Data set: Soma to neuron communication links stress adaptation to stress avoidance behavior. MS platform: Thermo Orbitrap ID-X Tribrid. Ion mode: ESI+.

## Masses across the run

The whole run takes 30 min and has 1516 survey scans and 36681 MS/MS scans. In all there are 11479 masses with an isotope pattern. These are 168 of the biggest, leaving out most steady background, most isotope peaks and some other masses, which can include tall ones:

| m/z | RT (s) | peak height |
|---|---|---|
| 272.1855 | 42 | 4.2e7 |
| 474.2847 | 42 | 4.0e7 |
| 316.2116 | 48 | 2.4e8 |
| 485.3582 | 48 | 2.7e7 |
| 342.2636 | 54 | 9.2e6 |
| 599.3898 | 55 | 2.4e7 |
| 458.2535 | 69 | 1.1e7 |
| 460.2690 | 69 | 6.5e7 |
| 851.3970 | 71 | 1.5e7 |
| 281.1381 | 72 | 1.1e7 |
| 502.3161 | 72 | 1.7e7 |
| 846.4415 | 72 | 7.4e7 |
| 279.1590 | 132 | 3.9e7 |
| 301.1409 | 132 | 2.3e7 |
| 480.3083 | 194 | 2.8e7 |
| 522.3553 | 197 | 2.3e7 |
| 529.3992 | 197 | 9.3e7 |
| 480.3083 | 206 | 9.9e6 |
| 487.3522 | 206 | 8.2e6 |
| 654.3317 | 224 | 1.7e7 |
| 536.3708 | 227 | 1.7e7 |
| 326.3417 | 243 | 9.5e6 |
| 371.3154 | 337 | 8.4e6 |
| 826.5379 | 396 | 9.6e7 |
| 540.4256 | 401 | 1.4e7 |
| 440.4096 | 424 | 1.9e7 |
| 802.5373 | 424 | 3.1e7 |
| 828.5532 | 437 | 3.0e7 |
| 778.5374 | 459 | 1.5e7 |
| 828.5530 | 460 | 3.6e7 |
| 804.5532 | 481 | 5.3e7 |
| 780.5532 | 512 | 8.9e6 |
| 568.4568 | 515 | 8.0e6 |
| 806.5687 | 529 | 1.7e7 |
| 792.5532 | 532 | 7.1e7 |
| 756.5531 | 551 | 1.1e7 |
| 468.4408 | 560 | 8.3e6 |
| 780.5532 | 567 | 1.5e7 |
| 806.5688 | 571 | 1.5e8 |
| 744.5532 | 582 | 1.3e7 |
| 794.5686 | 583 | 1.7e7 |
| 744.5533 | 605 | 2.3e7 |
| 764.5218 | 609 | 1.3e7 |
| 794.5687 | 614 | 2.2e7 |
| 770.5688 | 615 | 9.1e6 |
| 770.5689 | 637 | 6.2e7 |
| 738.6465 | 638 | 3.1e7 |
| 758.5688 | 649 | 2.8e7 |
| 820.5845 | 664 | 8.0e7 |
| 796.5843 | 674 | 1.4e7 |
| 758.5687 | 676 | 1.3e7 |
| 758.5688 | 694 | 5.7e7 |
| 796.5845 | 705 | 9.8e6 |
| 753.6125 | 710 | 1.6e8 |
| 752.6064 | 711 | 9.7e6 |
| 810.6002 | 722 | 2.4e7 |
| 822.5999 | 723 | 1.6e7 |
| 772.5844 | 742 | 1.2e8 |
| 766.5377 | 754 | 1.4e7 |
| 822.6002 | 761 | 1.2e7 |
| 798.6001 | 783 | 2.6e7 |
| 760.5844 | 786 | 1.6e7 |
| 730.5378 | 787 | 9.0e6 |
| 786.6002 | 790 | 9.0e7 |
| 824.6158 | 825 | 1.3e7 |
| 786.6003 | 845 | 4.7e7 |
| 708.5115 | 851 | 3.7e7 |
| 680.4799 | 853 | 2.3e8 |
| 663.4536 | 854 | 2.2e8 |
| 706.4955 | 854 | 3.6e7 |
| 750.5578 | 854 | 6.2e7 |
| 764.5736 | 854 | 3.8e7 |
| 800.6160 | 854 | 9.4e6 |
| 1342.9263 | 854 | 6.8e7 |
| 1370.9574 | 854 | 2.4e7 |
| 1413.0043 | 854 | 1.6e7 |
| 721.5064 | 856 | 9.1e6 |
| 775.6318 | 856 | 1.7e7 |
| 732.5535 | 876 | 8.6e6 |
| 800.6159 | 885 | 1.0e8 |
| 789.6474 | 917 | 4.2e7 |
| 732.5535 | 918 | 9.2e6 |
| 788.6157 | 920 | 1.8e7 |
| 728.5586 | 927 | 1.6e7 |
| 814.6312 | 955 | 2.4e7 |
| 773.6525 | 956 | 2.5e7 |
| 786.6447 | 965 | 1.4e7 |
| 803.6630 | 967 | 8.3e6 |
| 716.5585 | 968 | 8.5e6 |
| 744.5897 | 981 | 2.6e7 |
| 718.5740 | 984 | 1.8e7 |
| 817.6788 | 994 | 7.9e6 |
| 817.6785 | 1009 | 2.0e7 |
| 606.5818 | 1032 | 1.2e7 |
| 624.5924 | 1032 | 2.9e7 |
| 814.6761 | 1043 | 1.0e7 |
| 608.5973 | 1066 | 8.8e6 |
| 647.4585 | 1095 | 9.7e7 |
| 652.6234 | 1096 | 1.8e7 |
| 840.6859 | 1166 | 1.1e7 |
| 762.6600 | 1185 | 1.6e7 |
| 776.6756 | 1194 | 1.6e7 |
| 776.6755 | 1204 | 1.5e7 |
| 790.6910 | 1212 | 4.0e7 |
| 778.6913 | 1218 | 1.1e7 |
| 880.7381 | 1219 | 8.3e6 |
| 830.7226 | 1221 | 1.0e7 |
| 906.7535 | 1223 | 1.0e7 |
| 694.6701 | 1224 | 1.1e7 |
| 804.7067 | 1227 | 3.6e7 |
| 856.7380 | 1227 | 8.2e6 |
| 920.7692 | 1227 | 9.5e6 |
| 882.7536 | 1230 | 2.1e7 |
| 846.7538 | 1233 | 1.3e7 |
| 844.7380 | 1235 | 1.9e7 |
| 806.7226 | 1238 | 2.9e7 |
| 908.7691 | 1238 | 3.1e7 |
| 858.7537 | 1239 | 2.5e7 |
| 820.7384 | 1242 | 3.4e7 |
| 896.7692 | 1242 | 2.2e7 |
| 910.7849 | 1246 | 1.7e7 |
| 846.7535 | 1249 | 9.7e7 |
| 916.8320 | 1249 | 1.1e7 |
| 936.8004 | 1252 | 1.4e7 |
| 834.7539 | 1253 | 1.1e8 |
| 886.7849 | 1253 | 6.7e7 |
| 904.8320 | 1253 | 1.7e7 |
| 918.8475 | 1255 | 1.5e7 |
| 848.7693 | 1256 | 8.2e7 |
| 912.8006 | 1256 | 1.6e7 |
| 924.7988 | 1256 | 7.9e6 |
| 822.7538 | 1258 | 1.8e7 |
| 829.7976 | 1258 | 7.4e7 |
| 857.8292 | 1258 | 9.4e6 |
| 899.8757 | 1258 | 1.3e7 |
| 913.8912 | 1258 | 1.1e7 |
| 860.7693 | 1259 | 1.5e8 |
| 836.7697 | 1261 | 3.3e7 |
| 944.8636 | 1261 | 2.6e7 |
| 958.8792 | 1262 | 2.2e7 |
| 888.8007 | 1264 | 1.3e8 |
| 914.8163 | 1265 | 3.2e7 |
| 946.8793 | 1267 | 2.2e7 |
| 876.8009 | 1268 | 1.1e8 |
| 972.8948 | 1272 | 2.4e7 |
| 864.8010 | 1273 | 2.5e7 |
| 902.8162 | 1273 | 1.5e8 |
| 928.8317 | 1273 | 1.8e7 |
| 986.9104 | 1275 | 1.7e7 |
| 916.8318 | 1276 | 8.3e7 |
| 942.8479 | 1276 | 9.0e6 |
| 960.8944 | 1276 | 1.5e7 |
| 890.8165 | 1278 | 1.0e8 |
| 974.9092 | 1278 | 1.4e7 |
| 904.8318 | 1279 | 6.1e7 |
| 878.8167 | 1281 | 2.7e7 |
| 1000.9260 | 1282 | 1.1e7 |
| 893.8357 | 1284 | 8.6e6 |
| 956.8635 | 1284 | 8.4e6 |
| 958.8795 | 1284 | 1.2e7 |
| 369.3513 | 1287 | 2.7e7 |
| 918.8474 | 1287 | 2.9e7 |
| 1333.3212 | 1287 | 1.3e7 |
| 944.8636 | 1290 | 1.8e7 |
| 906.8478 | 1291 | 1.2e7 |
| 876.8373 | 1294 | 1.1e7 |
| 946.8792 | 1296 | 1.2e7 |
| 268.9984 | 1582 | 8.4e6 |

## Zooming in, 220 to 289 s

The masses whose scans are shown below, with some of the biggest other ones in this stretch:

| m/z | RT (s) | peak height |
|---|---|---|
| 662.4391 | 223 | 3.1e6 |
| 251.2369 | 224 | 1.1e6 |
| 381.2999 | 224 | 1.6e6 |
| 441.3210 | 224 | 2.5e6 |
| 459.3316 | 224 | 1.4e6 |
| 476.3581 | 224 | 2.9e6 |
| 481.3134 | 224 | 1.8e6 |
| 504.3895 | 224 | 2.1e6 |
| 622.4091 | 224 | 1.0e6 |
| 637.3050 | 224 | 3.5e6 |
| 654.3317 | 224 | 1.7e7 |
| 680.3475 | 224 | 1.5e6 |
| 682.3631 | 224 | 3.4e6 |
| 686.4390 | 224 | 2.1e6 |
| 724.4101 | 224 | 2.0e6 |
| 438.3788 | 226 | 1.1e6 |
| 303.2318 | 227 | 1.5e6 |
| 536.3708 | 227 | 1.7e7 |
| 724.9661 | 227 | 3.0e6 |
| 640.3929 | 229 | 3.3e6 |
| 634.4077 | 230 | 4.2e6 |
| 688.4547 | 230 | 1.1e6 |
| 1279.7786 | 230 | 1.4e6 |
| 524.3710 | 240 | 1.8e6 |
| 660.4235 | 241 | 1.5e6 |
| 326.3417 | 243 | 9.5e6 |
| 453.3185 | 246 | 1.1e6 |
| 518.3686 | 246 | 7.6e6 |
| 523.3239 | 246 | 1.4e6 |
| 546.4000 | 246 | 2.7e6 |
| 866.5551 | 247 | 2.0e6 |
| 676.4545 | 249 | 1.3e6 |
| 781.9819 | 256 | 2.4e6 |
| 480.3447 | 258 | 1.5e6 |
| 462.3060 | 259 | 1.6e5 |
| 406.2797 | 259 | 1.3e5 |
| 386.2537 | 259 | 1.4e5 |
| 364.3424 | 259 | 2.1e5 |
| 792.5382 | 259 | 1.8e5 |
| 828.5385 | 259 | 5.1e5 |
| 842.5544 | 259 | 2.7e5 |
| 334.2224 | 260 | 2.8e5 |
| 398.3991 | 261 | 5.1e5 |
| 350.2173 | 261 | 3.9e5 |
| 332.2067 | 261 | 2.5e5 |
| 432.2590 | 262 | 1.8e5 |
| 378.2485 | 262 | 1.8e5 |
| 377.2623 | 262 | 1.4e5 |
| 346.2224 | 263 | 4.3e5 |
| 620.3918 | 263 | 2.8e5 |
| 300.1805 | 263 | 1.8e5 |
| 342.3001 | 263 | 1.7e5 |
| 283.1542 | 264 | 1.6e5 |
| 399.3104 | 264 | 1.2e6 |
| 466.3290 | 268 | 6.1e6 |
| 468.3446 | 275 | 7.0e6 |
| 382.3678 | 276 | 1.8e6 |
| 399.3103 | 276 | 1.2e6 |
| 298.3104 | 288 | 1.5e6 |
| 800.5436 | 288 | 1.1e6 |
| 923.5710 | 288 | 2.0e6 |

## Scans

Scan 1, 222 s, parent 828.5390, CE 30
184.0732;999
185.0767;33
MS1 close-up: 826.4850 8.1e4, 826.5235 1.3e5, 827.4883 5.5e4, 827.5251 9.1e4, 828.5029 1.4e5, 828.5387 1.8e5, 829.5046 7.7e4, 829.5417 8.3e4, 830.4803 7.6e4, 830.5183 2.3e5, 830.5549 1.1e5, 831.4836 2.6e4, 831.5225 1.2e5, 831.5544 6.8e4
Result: Tentatively CCCCCC=CCC1C(=CC2OC2CCCC(=O)OC(COC(=O)CCCCCCCCCCCCCCC)COP(=O)([O-])OCC[N+](C)(C)C)C(=O)CC1O or a related isomer (C44H78NO11P, [M+H]+). Likely class: Glycerophospholipids.
Ranked candidates for C44H78NO11P [M+H]+: CCCCCC=CCC1C(=CC2OC2CCCC(=O)OC(COC(=O)CCCCCCCCCCCCCCC)COP(=O)([O-])OCC[N+](C)(C)C)C(=O)CC1O: 0.41; CCCCCCC=CCCCCCCCC(=O)OCC(COP(=O)([O-])OCC[N+](C)(C)C)OC(=O)CCCC=CCC1C(=O)CC(O)C1C=CC(O)CCCCC: 0.03; other: 0.56
Peaks: m/z 184.0732 C5H15NO4P+

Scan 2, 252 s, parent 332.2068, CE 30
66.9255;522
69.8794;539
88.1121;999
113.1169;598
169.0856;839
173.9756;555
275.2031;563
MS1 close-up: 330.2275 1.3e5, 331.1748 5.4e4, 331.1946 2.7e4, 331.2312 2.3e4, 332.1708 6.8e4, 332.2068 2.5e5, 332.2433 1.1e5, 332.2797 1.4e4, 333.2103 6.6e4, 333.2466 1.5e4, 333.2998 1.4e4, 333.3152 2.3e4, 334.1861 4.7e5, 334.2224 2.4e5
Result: Best ion formula, uncertain: C16H30NO6+. This scan alone may not settle the call. Some main peaks are unassigned, so the spectrum may be mixed.

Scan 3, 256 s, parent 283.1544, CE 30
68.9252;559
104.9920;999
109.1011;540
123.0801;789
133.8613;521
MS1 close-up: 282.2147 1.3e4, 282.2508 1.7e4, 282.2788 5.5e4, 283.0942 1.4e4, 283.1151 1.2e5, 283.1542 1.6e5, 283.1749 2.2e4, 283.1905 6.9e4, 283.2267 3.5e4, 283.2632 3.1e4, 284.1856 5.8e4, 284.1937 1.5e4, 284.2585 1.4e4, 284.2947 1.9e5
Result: Composition C15H23O5+; not identified further. Possibly formed in the source. The spectrum may be mixed.

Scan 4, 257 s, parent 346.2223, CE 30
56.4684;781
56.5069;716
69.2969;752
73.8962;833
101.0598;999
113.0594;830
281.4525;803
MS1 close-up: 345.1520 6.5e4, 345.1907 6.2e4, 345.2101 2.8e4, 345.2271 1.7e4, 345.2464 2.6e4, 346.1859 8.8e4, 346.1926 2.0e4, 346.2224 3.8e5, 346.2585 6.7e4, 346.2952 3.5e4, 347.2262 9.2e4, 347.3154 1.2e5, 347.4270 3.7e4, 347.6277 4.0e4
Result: Composition C17H32NO6+; not identified further. This scan alone may not settle the call. Some main peaks are unassigned, so the spectrum may be mixed.

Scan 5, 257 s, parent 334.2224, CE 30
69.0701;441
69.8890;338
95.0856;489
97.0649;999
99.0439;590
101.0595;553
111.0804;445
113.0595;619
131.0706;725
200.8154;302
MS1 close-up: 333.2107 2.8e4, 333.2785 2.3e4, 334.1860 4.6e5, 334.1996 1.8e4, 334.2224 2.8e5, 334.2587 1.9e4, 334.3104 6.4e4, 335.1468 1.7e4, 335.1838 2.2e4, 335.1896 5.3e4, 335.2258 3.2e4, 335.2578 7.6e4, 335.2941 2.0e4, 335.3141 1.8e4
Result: Likely formula C16H28O6 ([M+NH4]+, ion C16H32NO6+). The spectrum may be mixed.
Peaks: m/z 69.0701 C5H9+; m/z 95.0856 C7H11+; m/z 97.0649 C6H9O+; m/z 99.0439 C5H7O2+; m/z 101.0595 C5H9O2+; m/z 111.0804 C7H11O+; m/z 113.0595 C6H9O2+; m/z 131.0706 C6H11O3+

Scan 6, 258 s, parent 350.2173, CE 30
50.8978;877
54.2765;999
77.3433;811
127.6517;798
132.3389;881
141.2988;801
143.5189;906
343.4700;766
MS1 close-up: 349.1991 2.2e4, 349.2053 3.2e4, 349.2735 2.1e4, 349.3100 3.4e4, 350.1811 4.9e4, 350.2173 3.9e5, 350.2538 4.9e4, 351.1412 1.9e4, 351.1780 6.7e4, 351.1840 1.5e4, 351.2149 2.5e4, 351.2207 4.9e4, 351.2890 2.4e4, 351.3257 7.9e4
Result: Best ion formula, uncertain: C16H32NO7+. Another ion of the same compound would help confirm this. Some main peaks are unassigned, so the spectrum may be mixed.

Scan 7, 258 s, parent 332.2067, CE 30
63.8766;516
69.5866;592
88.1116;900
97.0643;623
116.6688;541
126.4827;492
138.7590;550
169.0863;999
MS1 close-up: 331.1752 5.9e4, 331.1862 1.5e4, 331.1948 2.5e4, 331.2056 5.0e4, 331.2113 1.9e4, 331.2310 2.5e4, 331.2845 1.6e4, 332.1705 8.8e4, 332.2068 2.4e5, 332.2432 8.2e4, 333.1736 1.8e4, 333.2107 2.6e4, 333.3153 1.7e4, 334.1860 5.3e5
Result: Best ion formula, uncertain: C16H30NO6+. This scan alone may not settle the call. Some main peaks are unassigned, so the spectrum may be mixed.

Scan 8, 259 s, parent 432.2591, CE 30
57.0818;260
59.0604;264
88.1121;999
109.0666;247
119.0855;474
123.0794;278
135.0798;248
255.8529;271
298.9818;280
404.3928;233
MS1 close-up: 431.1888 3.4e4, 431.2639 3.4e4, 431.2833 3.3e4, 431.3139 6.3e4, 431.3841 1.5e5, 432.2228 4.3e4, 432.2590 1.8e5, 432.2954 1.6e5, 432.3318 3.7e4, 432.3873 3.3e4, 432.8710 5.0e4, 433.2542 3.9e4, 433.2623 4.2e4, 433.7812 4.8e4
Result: Low-mass fragments fit 135.0798 C9H11O+, 119.0855 C9H11+, 88.1121 C5H14N+, 59.0604 C2H7N2+. No formula scored well. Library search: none. The spectrum may be mixed.

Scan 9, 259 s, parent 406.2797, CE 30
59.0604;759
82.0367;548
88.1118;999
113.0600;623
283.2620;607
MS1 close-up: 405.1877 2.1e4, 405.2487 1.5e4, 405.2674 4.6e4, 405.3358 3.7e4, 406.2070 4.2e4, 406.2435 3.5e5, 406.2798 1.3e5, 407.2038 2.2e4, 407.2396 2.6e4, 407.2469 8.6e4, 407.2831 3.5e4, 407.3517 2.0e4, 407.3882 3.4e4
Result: Best ion formula, uncertain: C20H40NO7+. This scan alone may not settle the call. The spectrum may be mixed.
Peaks: m/z 88.1118 C5H14N+; m/z 113.0600 C6H9O2+; m/z 283.2620 C18H35O2+ (loss of C2H5NO5)

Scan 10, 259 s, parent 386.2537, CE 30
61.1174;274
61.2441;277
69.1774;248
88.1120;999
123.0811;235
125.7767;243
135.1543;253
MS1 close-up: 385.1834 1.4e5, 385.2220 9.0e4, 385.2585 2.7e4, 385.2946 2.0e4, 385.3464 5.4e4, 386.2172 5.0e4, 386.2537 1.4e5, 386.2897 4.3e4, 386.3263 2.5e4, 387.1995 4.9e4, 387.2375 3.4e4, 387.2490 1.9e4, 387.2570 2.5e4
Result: Best ion formula, uncertain: C20H36NO6+. This scan alone may not settle the call. Some main peaks are unassigned, so the spectrum may be mixed. The spectrum may be mixed.

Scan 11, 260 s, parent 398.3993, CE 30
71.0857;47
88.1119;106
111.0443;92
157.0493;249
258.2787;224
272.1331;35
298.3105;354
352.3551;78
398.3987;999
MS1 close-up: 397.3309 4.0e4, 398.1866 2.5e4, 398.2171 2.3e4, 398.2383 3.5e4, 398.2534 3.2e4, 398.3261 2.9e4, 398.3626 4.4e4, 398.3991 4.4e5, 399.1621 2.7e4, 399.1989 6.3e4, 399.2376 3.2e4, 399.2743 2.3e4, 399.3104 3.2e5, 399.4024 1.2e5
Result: Best ion formula, uncertain: C25H52NO2+.
Peaks: m/z 71.0857 C5H11+; m/z 88.1119 C5H14N+; m/z 258.2787 C16H36NO+ (loss of C9H16O); m/z 298.3105 C19H40NO+ (loss of C6H12O); m/z 398.3987 C25H52NO2+ precursor

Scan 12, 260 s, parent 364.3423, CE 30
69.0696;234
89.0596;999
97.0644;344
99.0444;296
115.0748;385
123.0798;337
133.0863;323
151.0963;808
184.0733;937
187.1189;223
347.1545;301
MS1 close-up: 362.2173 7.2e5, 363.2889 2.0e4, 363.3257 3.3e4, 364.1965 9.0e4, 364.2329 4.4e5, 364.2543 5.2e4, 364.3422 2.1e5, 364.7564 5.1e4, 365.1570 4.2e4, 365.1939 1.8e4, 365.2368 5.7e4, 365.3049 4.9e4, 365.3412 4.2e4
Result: Low-mass fragments fit 151.0963 C6H15O4+, 123.0798 C8H11O+, 115.0748 C6H11O2+, 97.0644 C6H9O+, 89.0596 C4H9O2+, 69.0696 C5H9+. Possible markers: 89.0596 (polyethylene glycol unit). No formula scored well. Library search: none. The spectrum may be mixed.

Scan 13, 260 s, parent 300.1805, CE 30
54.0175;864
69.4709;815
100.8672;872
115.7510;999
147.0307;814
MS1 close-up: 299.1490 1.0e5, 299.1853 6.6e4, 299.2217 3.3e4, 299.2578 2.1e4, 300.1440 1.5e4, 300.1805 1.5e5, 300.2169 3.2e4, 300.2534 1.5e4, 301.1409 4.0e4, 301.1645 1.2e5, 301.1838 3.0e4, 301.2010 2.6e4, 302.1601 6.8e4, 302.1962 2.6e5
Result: Composition C15H26NO5+; not identified further. This scan alone may not settle the call. Some main peaks are unassigned, so the spectrum may be mixed.

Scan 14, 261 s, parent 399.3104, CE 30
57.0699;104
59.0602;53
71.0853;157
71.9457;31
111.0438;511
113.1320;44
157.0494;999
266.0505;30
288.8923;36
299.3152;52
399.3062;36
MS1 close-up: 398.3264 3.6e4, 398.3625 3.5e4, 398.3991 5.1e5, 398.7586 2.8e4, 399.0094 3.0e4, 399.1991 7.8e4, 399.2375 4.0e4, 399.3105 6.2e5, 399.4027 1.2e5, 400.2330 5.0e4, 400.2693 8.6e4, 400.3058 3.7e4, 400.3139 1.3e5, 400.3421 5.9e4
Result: Likely formula C23H42O5 ([M+H]+, ion C23H43O5+). Likely class: Fatty Acyls.
Peaks: m/z 57.0699 C4H9+; m/z 71.0853 C5H11+; m/z 111.0438 C6H7O2+; m/z 113.1320 C8H17+; m/z 157.0494 C7H9O4+; m/z 399.3062 C23H43O5+ precursor

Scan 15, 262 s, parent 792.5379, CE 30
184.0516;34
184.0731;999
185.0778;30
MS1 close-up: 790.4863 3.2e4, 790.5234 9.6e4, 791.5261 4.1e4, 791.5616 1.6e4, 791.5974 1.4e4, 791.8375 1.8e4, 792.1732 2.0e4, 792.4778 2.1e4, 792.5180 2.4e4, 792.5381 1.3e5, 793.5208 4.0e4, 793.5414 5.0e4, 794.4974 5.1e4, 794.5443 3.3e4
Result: Best ion formula, uncertain: C41H79NO11P+. Another ion of the same compound would help confirm this.
Peaks: m/z 184.0731 C5H15NO4P+

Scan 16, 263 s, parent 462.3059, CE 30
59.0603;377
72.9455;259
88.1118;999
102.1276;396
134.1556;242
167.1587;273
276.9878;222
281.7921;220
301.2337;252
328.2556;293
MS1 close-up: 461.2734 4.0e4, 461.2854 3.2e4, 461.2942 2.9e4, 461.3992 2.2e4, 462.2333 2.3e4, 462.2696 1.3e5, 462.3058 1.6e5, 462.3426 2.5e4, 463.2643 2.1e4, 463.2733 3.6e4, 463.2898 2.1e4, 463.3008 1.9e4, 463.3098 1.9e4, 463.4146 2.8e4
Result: Low-mass fragments fit 102.1276 C6H16N+, 88.1118 C5H14N+, 59.0603 C2H7N2+. No formula scored well. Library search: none. The spectrum may be mixed.

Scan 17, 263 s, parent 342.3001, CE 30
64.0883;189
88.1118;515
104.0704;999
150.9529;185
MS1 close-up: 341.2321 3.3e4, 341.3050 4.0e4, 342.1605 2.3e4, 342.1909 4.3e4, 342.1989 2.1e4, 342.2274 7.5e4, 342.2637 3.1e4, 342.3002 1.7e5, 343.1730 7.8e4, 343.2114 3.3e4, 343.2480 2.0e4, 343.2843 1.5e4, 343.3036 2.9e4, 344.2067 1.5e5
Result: Composition C20H40NO3+; not identified further.
Peaks: m/z 88.1118 C5H14N+; m/z 104.0704 C4H10NO2+

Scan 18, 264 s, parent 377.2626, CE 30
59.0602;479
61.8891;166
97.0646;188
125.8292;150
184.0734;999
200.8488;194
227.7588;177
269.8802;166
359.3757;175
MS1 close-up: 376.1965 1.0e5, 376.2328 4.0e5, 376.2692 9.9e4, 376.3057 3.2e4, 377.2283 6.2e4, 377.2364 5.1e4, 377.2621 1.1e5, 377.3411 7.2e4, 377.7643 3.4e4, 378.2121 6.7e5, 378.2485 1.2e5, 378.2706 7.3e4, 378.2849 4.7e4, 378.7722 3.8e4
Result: Low-mass fragments fit 97.0646 C6H9O+, 59.0602 C2H7N2+. No formula scored well. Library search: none. The spectrum may be mixed.

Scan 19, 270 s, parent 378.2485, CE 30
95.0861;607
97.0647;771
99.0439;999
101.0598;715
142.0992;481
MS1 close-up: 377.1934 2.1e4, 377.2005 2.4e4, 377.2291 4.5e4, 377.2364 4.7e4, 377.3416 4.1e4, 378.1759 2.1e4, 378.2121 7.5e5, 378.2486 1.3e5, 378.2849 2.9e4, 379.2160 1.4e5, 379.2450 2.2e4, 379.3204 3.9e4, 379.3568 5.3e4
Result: Best ion formula, uncertain: C18H36NO7+. The spectrum may be mixed.
Peaks: m/z 95.0861 C7H11+; m/z 97.0647 C6H9O+; m/z 99.0439 C5H7O2+; m/z 101.0598 C5H9O2+

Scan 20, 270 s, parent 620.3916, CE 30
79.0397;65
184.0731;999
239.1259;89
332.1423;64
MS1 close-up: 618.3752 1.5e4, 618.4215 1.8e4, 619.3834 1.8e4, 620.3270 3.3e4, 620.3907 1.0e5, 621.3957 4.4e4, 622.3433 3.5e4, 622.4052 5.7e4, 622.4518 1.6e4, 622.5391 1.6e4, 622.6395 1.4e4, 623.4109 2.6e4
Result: Best ion formula, uncertain: C31H59NO9P+.
Peaks: m/z 79.0397 C2H7O3+; m/z 184.0731 C5H15NO4P+

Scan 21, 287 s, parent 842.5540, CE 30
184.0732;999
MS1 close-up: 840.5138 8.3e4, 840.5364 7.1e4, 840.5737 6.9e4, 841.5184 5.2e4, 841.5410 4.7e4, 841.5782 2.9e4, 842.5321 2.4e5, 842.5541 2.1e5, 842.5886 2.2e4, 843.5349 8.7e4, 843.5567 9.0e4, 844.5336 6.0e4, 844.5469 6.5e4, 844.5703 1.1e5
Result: Best ion formula, uncertain: C45H81NO11P+. The spectrum may be mixed.
Peaks: m/z 184.0732 C5H15NO4P+

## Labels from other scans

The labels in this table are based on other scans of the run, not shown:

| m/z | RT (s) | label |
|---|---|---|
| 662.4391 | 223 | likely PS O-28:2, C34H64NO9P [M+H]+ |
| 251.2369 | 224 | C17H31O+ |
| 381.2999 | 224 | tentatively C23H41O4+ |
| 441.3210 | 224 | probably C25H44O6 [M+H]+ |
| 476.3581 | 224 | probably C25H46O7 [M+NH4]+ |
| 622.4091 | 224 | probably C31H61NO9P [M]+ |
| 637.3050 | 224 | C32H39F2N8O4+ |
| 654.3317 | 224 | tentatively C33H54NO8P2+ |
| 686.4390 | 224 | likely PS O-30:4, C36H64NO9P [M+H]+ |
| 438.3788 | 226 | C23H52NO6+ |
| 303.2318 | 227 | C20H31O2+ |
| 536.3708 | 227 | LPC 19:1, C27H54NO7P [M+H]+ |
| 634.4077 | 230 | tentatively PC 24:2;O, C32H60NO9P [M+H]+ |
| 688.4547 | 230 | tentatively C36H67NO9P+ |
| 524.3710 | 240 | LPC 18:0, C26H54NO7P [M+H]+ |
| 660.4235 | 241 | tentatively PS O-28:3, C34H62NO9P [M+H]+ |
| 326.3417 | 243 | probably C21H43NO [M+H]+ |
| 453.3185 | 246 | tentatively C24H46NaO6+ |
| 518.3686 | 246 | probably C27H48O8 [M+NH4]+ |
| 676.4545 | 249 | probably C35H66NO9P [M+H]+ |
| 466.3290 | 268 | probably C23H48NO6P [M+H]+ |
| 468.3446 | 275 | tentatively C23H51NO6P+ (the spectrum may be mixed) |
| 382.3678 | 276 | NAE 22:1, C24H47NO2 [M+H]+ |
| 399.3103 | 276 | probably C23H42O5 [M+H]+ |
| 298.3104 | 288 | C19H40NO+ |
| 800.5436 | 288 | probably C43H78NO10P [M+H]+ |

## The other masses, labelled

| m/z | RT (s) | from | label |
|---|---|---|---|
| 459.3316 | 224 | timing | probably [M+H]+ of the molecule that gives 476.3581 (C25H46O7) |
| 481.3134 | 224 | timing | probably [M+Na]+ of the molecule that gives 476.3581 (C25H46O7) |
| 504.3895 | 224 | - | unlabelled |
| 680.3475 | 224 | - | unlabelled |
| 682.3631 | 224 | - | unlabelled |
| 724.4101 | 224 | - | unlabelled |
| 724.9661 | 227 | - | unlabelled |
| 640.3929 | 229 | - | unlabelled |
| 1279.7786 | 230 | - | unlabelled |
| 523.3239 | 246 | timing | probably [M+Na]+ of the molecule that gives 518.3686 (C27H48O8) |
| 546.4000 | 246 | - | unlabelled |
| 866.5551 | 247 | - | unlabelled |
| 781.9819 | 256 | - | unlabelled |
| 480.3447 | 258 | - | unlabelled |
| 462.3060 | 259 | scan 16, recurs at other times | unlabelled (perhaps background, or a peak's tail) |
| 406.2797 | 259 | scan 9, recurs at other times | tentatively C20H40NO7+ (the spectrum may be mixed) (perhaps background, or a peak's tail) |
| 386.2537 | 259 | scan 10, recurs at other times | tentatively C20H36NO6+ (the spectrum may be mixed) (perhaps background, or a peak's tail) |
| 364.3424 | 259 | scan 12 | unlabelled |
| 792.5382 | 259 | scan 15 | tentatively C41H79NO11P+ |
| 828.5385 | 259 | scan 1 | tentatively CCCCCC=CCC1C(=CC2OC2CCCC(=O)OC(COC(=O)CCCCCCCCCCCCCCC)COP(=O)([O-])OCC[N+](C)(C)C)C(=O)CC1O or an isomer, C44H78NO11P [M+H]+ |
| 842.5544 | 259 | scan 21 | tentatively C45H81NO11P+ (the spectrum may be mixed) |
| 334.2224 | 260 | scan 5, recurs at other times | probably C16H28O6 [M+NH4]+ (the spectrum may be mixed) (perhaps background, or a peak's tail) |
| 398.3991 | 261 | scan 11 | tentatively C25H52NO2+ |
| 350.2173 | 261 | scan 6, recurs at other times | tentatively C16H32NO7+ (the spectrum may be mixed) (perhaps background, or a peak's tail) |
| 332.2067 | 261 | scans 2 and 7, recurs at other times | tentatively C16H30NO6+ (the spectrum may be mixed) (perhaps background, or a peak's tail) |
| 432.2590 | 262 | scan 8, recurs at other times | unlabelled (perhaps background, or a peak's tail) |
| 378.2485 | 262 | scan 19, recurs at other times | tentatively C18H36NO7+ (the spectrum may be mixed) (perhaps background, or a peak's tail) |
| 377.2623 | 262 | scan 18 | unlabelled |
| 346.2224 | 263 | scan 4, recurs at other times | probably C17H32NO6+ (the spectrum may be mixed) (perhaps background, or a peak's tail) |
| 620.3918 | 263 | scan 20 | tentatively C31H59NO9P+ |
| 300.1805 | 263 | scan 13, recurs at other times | probably C15H26NO5+ (the spectrum may be mixed) (perhaps background, or a peak's tail) |
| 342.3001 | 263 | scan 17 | C20H40NO3+ |
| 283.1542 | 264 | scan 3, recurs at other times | probably C15H23O5+ (the spectrum may be mixed) (perhaps background, or a peak's tail) |
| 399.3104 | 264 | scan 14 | probably C23H42O5 [M+H]+ |
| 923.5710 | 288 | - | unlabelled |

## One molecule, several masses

- At 224 s, 3 masses probably come from one molecule, C25H46O7: 476.3581 [M+NH4]+, 459.3316 [M+H]+ and 481.3134 [M+Na]+.
- At 246 s, 2 masses probably come from one molecule, C27H48O8: 518.3686 [M+NH4]+ and 523.3239 [M+Na]+.